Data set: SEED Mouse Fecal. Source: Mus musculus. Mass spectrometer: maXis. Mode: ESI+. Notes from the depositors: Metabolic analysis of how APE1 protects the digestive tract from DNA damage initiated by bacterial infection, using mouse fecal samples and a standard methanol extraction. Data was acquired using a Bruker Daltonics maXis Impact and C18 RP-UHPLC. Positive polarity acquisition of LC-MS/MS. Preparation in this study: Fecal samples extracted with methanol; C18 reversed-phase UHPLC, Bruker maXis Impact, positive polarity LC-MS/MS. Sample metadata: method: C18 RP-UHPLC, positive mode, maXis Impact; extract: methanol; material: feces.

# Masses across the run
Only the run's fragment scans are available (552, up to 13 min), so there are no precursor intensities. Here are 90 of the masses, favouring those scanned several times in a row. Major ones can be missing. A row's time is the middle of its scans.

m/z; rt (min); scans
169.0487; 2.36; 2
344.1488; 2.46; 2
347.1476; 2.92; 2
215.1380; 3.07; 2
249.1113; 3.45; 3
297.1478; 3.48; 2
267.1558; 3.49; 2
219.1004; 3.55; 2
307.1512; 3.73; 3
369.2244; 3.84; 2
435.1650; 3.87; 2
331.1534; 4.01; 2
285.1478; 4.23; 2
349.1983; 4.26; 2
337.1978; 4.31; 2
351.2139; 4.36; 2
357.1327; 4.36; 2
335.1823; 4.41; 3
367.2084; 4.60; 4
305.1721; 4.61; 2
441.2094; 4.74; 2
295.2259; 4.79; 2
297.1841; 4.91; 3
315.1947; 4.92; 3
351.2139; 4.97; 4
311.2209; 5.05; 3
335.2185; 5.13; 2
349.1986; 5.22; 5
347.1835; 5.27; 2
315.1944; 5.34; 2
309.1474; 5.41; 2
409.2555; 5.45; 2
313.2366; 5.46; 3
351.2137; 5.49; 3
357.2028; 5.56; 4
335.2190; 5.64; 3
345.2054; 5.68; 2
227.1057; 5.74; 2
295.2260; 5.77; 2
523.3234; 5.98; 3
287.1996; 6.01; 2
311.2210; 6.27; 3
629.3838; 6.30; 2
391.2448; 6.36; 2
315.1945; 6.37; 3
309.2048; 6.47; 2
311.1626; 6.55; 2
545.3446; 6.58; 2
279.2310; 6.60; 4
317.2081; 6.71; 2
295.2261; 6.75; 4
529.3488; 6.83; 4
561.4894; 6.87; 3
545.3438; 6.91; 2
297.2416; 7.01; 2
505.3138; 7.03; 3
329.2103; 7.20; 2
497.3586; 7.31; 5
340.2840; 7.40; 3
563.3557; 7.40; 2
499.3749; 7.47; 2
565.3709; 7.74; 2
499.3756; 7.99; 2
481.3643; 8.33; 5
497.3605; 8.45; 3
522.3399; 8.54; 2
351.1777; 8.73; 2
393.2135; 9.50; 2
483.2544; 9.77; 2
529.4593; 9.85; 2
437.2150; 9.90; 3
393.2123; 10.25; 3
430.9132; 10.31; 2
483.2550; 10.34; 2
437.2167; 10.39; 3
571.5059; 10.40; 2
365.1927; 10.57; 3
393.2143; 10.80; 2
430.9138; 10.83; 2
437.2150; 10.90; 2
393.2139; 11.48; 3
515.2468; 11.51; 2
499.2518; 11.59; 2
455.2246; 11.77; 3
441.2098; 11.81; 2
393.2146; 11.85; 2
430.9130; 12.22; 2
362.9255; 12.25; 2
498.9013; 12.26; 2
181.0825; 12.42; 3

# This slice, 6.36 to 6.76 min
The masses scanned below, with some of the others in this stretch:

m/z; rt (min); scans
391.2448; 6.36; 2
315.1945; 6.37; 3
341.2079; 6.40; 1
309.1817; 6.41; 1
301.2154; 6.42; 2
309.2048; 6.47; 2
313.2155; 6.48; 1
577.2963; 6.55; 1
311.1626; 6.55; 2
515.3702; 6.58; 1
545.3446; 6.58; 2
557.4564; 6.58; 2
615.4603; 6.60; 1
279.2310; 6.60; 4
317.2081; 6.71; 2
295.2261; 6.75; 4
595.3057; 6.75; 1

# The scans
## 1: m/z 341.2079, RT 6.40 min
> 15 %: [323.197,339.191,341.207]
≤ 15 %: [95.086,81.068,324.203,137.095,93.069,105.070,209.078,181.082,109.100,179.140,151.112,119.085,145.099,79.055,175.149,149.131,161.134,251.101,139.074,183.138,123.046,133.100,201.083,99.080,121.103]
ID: Ion formula probably C20H30NaO3+. (p = 0.67). Likely class: Prenol lipids.
Peak assignments:
  m/z 93.069 C7H9+
  m/z 105.070 C8H9+
  m/z 109.100 C8H13+
  m/z 137.095 C9H13O+
  m/z 151.112 C10H15O+
  m/z 179.140 C10H20NaO+
  m/z 181.082 C8H14NaO3+
  m/z 323.197 C20H28NaO2+
  m/z 341.207 C20H30NaO3+ (precursor)

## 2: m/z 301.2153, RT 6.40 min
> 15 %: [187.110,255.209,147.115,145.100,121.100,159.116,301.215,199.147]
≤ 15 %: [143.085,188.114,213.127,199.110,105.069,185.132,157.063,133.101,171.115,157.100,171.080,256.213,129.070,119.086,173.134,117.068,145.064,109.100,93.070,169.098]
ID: Likely formula C20H28O2 ([M+H]+, ion C20H29O2+). (p = 0.82).
Chance of each structure for C20H28O2 [M+H]+:
  7-oxodehydroabietinol, CC(C)c1ccc2c(c1)C(=O)CC1C(C)(CO)CCCC21C (0.16)
  Sugikurojin A, CC(C)c1cc2c(cc1O)C1(C)CCCC(C)(CO)C1C=C2 (0.04)
  CC(C)c1cc2c(cc1O)C1(C)CCC(O)C(C)(C)C1C=C2 (0.03)
  something else (0.77)
Peak assignments:
  m/z 93.070 C7H9+
  m/z 105.069 C8H9+
  m/z 109.100 C8H13+
  m/z 119.086 C9H11+
  m/z 129.070 C10H9+
  m/z 143.085 C11H11+
  m/z 145.064 C10H9O+
  m/z 147.115 C11H15+
  m/z 157.100 C12H13+
  m/z 159.116 C12H15+
  m/z 171.080 C12H11O+
  m/z 171.115 C13H15+
  m/z 185.132 C14H17+
  m/z 187.110 C13H15O+
  m/z 199.110 C14H15O+
  m/z 199.147 C15H19+
  m/z 213.127 C15H17O+
  m/z 255.209 C19H27+
  m/z 301.215 C20H29O2+ (precursor)

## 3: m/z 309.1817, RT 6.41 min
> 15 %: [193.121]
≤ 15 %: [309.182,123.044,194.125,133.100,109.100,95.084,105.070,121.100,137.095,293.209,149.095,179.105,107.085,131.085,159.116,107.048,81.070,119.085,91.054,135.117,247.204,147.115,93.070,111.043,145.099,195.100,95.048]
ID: Likely formula C19H26O2 ([M+Na]+, ion C19H26NaO2+). This ion alone may not settle the call. (p = 0.71).
Peak assignments:
  m/z 95.084 C7H11+
  m/z 105.070 C8H9+
  m/z 107.048 C7H7O+
  m/z 107.085 C8H11+
  m/z 109.100 C8H13+
  m/z 123.044 C7H7O2+
  m/z 131.085 C10H11+
  m/z 137.095 C9H13O+
  m/z 149.095 C10H13O+
  m/z 159.116 C12H15+
  m/z 179.105 C11H15O2+
  m/z 193.121 C12H17O2+
  m/z 309.182 C19H26NaO2+ (precursor)

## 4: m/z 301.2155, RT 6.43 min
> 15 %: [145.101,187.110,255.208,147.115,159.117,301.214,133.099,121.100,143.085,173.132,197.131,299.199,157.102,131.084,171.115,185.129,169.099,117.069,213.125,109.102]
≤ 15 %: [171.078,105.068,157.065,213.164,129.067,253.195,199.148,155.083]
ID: Likely formula C20H28O2 ([M+H]+, ion C20H29O2+). (p = 0.84).
Chance of each structure:
  dehydroabietic acid, CC(C)c1ccc2c(c1)CCC1C(C)(C(=O)O)CCCC21C as [M+H]+ (0.46)
  12-Hydroxyabietic acid, CC(C)C1=CC2=CCC3C(C)(C(=O)O)CCCC3(C)C2CC1O as [M+H-H2O]+ (0.09)
  Grandiflorenic acid, C=C1CC23CCC4C(C)(C(=O)O)CCCC4(C)C2=CCC1C3 as [M+H]+ (0.06)
  CC(C)c1ccc2c(c1)CCC1C(C)(OC=O)CCCC21C as [M+H]+ (0.04)
  CCc1c(C)ccc2c1CCC1C(C)(C(=O)O)CCCC21C as [M+H]+ (0.03)
  something else (0.32)
Peak assignments:
  m/z 117.069 C9H9+
  m/z 131.084 C10H11+
  m/z 143.085 C11H11+
  m/z 147.115 C11H15+
  m/z 157.065 C11H9O+
  m/z 159.117 C12H15+
  m/z 171.115 C13H15+
  m/z 173.132 C13H17+
  m/z 187.110 C13H15O+
  m/z 197.131 C15H17+
  m/z 255.208 C19H27+
  m/z 301.214 C20H29O2+ (precursor)

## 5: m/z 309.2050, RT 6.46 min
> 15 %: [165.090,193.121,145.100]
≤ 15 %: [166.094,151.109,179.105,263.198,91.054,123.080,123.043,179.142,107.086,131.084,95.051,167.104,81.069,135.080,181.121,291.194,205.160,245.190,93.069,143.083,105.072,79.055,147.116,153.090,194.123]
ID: Likely formula C18H28O4 ([M+H]+, ion C18H29O4+). (p = 0.94).
Peak assignments:
  m/z 91.054 C7H7+
  m/z 123.080 C8H11O+
  m/z 165.090 C10H13O2+
  m/z 179.105 C11H15O2+
  m/z 193.121 C12H17O2+

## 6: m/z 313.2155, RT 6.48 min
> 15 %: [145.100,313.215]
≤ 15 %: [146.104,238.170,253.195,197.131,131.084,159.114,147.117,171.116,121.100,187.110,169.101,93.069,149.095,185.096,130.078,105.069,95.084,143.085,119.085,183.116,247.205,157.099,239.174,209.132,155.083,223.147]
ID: Composition C21H29O2+; not identified further. (p = 0.99).
Peak assignments:
  m/z 93.069 C7H9+
  m/z 95.084 C7H11+
  m/z 105.069 C8H9+
  m/z 119.085 C9H11+
  m/z 131.084 C10H11+
  m/z 143.085 C11H11+
  m/z 147.117 C11H15+
  m/z 149.095 C10H13O+
  m/z 169.101 C13H13+
  m/z 171.116 C13H15+
  m/z 183.116 C14H15+
  m/z 187.110 C13H15O+
  m/z 197.131 C15H17+
  m/z 238.170 C18H22+•
  m/z 247.205 C17H27O+
  m/z 313.215 C21H29O2+ (precursor)

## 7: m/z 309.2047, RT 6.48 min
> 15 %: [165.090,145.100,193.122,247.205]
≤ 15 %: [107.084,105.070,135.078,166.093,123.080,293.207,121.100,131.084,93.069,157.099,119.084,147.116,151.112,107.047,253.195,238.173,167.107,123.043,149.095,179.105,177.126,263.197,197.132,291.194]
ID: Composition C18H29O4+; not identified further. (p = 0.99).
Peak assignments:
  m/z 93.069 C7H9+
  m/z 105.070 C8H9+
  m/z 107.084 C8H11+
  m/z 123.043 C7H7O2+
  m/z 123.080 C8H11O+
  m/z 131.084 C10H11+
  m/z 147.116 C11H15+
  m/z 149.095 C10H13O+
  m/z 157.099 C12H13+
  m/z 165.090 C10H13O2+
  m/z 167.107 C10H15O2+
  m/z 177.126 C12H17O+
  m/z 179.105 C11H15O2+
  m/z 193.122 C12H17O2+
  m/z 197.132 C15H17+
  m/z 247.205 C17H27O+
  m/z 291.194 C18H27O3+

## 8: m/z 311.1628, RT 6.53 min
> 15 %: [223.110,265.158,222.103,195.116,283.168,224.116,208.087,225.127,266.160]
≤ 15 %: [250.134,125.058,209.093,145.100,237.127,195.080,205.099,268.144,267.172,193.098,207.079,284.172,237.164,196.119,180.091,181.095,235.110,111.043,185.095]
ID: Composition C20H23O3+; not identified further. (p = 0.97).
Peak assignments:
  m/z 111.043 C6H7O2+
  m/z 125.058 C7H9O2+
  m/z 185.095 C13H13O+
  m/z 195.080 C14H11O+
  m/z 195.116 C15H15+
  m/z 205.099 C16H13+
  m/z 207.079 C15H11O+
  m/z 208.087 C15H12O+•
  m/z 222.103 C16H14O+•
  m/z 223.110 C16H15O+
  m/z 225.127 C16H17O+
  m/z 235.110 C17H15O+
  m/z 237.127 C17H17O+
  m/z 250.134 C18H18O+•
  m/z 265.158 C19H21O+
  m/z 267.172 C19H23O+
  m/z 283.168 C19H23O2+

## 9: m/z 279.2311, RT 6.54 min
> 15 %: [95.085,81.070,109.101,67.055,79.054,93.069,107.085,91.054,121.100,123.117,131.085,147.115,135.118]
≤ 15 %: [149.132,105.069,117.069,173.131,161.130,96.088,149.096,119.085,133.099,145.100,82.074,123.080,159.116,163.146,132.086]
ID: Composition C18H31O2+; not identified further. (p = 1.00).
Peak assignments:
  m/z 67.055 C5H7+
  m/z 79.054 C6H7+
  m/z 81.070 C6H9+
  m/z 91.054 C7H7+
  m/z 93.069 C7H9+
  m/z 95.085 C7H11+
  m/z 105.069 C8H9+
  m/z 107.085 C8H11+
  m/z 109.101 C8H13+
  m/z 117.069 C9H9+
  m/z 119.085 C9H11+
  m/z 123.080 C8H11O+
  m/z 123.117 C9H15+
  m/z 131.085 C10H11+
  m/z 147.115 C11H15+
  m/z 149.096 C10H13O+
  m/z 149.132 C11H17+

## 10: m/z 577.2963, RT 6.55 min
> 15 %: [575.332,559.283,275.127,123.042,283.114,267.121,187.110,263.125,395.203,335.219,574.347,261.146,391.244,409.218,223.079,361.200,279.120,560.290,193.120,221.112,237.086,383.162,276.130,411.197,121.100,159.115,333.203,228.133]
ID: Formula: undetermined. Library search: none.

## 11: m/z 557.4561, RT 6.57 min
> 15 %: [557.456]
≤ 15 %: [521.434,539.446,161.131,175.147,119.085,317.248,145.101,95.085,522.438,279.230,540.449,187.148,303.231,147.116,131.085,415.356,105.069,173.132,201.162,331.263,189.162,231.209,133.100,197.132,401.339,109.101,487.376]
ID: Ion formula probably C36H61O4+. (p = 0.81).
Peak assignments:
  m/z 95.085 C7H11+
  m/z 105.069 C8H9+
  m/z 109.101 C8H13+
  m/z 119.085 C9H11+
  m/z 131.085 C10H11+
  m/z 147.116 C11H15+
  m/z 161.131 C12H17+
  m/z 173.132 C13H17+
  m/z 175.147 C13H19+
  m/z 187.148 C14H19+
  m/z 189.162 C14H21+
  m/z 197.132 C15H17+
  m/z 201.162 C15H21+
  m/z 231.209 C17H27+
  m/z 279.230 C18H31O2+
  m/z 303.231 C20H31O2+
  m/z 401.339 C27H45O2+
  m/z 487.376 C31H51O4+
  m/z 557.456 C36H61O4+ (precursor)

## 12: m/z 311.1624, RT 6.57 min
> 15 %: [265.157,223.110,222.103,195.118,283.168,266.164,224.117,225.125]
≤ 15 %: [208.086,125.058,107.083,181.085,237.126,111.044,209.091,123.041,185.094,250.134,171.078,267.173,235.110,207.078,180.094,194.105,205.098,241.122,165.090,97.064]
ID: Losses from the precursor: CO to 283.168, CH2O2 to 265.157. Formula candidates: C20H23O3+ 0.55. If C20H23O3+: peaks explained: 283.168 C19H23O2+, 267.173 C19H23O+, 265.157 C19H21O+, 237.126 C17H17O+, 235.110 C17H15O+, 225.125 C16H17O+, 223.110 C16H15O+, 185.094 C13H13O+, 181.085 C10H13O3+, 165.090 C10H13O2+, 125.058 C7H9O2+, 111.044 C6H7O2+, 97.064 C6H9O+. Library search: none.

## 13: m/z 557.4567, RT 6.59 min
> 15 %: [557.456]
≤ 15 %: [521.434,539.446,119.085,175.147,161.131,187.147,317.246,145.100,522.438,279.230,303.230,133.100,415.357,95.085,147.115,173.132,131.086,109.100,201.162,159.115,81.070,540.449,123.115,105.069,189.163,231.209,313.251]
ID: Ion formula probably C36H61O4+. (p = 0.81).
Peak assignments:
  m/z 81.070 C6H9+
  m/z 95.085 C7H11+
  m/z 105.069 C8H9+
  m/z 109.100 C8H13+
  m/z 119.085 C9H11+
  m/z 123.115 C9H15+
  m/z 131.086 C10H11+
  m/z 147.115 C11H15+
  m/z 161.131 C12H17+
  m/z 173.132 C13H17+
  m/z 175.147 C13H19+
  m/z 187.147 C14H19+
  m/z 189.163 C14H21+
  m/z 201.162 C15H21+
  m/z 231.209 C17H27+
  m/z 279.230 C18H31O2+
  m/z 303.230 C20H31O2+
  m/z 313.251 C22H33O+
  m/z 317.246 C21H33O2+
  m/z 521.434 C36H57O2+
  m/z 557.456 C36H61O4+ (precursor)

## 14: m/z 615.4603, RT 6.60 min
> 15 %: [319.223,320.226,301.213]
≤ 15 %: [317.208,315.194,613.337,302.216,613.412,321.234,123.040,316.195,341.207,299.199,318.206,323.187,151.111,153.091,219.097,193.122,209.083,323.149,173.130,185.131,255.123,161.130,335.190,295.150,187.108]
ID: Composition C36H64NaO6+; not identified further. (p = 0.96).
Peak assignments:
  m/z 301.213 C18H30NaO2+
  m/z 315.194 C20H27O3+
  m/z 317.208 C20H29O3+
  m/z 319.223 C18H32NaO3+

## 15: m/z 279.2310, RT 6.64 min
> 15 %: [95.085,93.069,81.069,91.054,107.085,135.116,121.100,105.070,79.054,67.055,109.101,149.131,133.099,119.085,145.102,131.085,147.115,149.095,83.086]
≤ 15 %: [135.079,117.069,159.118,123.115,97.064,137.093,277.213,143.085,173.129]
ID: Composition C18H31O2+; not identified further. (p = 1.00). Likely class: Fatty Acyls.
Peak assignments:
  m/z 67.055 C5H7+
  m/z 79.054 C6H7+
  m/z 81.069 C6H9+
  m/z 83.086 C6H11+
  m/z 91.054 C7H7+
  m/z 93.069 C7H9+
  m/z 95.085 C7H11+
  m/z 97.064 C6H9O+
  m/z 105.070 C8H9+
  m/z 107.085 C8H11+
  m/z 109.101 C8H13+
  m/z 117.069 C9H9+
  m/z 119.085 C9H11+
  m/z 131.085 C10H11+
  m/z 135.079 C9H11O+
  m/z 135.116 C10H15+
  m/z 143.085 C11H11+
  m/z 147.115 C11H15+
  m/z 149.095 C10H13O+
  m/z 149.131 C11H17+

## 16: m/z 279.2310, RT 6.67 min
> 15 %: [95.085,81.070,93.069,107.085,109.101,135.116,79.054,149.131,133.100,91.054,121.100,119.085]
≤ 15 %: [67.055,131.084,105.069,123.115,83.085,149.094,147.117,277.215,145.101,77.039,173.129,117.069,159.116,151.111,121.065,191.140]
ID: Composition C18H31O2+; not identified further. (p = 1.00). Likely class: Fatty Acyls.
Peak assignments:
  m/z 77.039 C6H5+
  m/z 79.054 C6H7+
  m/z 81.070 C6H9+
  m/z 83.085 C6H11+
  m/z 91.054 C7H7+
  m/z 93.069 C7H9+
  m/z 95.085 C7H11+
  m/z 105.069 C8H9+
  m/z 107.085 C8H11+
  m/z 109.101 C8H13+
  m/z 117.069 C9H9+
  m/z 119.085 C9H11+
  m/z 123.115 C9H15+
  m/z 131.084 C10H11+
  m/z 135.116 C10H15+
  m/z 151.111 C10H15O+

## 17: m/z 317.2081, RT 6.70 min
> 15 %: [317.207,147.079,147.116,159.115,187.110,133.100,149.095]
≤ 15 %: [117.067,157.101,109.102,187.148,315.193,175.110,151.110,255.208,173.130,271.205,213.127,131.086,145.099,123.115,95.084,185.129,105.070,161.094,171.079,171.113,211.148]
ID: Composition C18H30NaO3+; not identified further. This ion alone may not settle the call. (p = 0.98).
Peak assignments:
  m/z 95.084 C7H11+
  m/z 105.070 C8H9+
  m/z 131.086 C10H11+
  m/z 147.079 C10H11O+
  m/z 147.116 C11H15+
  m/z 149.095 C10H13O+
  m/z 157.101 C12H13+
  m/z 187.148 C14H19+
  m/z 317.207 C18H30NaO3+ (precursor)

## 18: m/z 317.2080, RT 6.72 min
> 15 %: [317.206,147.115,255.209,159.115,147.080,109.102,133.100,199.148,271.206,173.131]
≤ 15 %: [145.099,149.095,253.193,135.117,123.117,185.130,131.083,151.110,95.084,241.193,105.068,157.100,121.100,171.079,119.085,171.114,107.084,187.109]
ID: Ion formula probably C18H30NaO3+. This scan alone may not settle the call. (p = 0.69).
Peak assignments:
  m/z 119.085 C9H11+
  m/z 123.117 C9H15+
  m/z 135.117 C10H15+
  m/z 147.080 C10H11O+
  m/z 147.115 C11H15+
  m/z 149.095 C10H13O+
  m/z 151.110 C10H15O+
  m/z 157.100 C12H13+
  m/z 159.115 C12H15+
  m/z 173.131 C13H17+
  m/z 187.109 C11H16NaO+
  m/z 241.193 C18H25+
  m/z 317.206 C18H30NaO3+ (precursor)

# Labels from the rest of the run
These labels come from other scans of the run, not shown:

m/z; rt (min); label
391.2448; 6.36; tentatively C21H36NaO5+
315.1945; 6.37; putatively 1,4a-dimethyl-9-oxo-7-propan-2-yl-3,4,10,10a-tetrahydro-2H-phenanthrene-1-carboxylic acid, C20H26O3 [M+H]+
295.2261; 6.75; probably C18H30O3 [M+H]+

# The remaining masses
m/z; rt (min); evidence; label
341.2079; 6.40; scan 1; tentatively C20H30NaO3+
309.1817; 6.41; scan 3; probably C19H26O2 [M+Na]+
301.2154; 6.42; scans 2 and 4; probably C20H28O2 [M+H]+
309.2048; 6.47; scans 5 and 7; probably C18H28O4 [M+H]+
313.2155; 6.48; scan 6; C21H29O2+
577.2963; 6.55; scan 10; no label
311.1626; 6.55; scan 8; C20H23O3+
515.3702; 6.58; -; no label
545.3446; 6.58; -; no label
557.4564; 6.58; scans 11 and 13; tentatively C36H61O4+
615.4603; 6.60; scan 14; C36H64NaO6+
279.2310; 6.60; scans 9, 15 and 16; C18H31O2+
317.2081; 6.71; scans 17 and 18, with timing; probably [M+Na]+ of the molecule that gives 295.2261 (C18H30O3)
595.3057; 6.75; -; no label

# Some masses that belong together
- At 6.75 min, 2 masses probably come from one molecule, C18H30O3: 295.2261 [M+H]+ and 317.2081 [M+Na]+.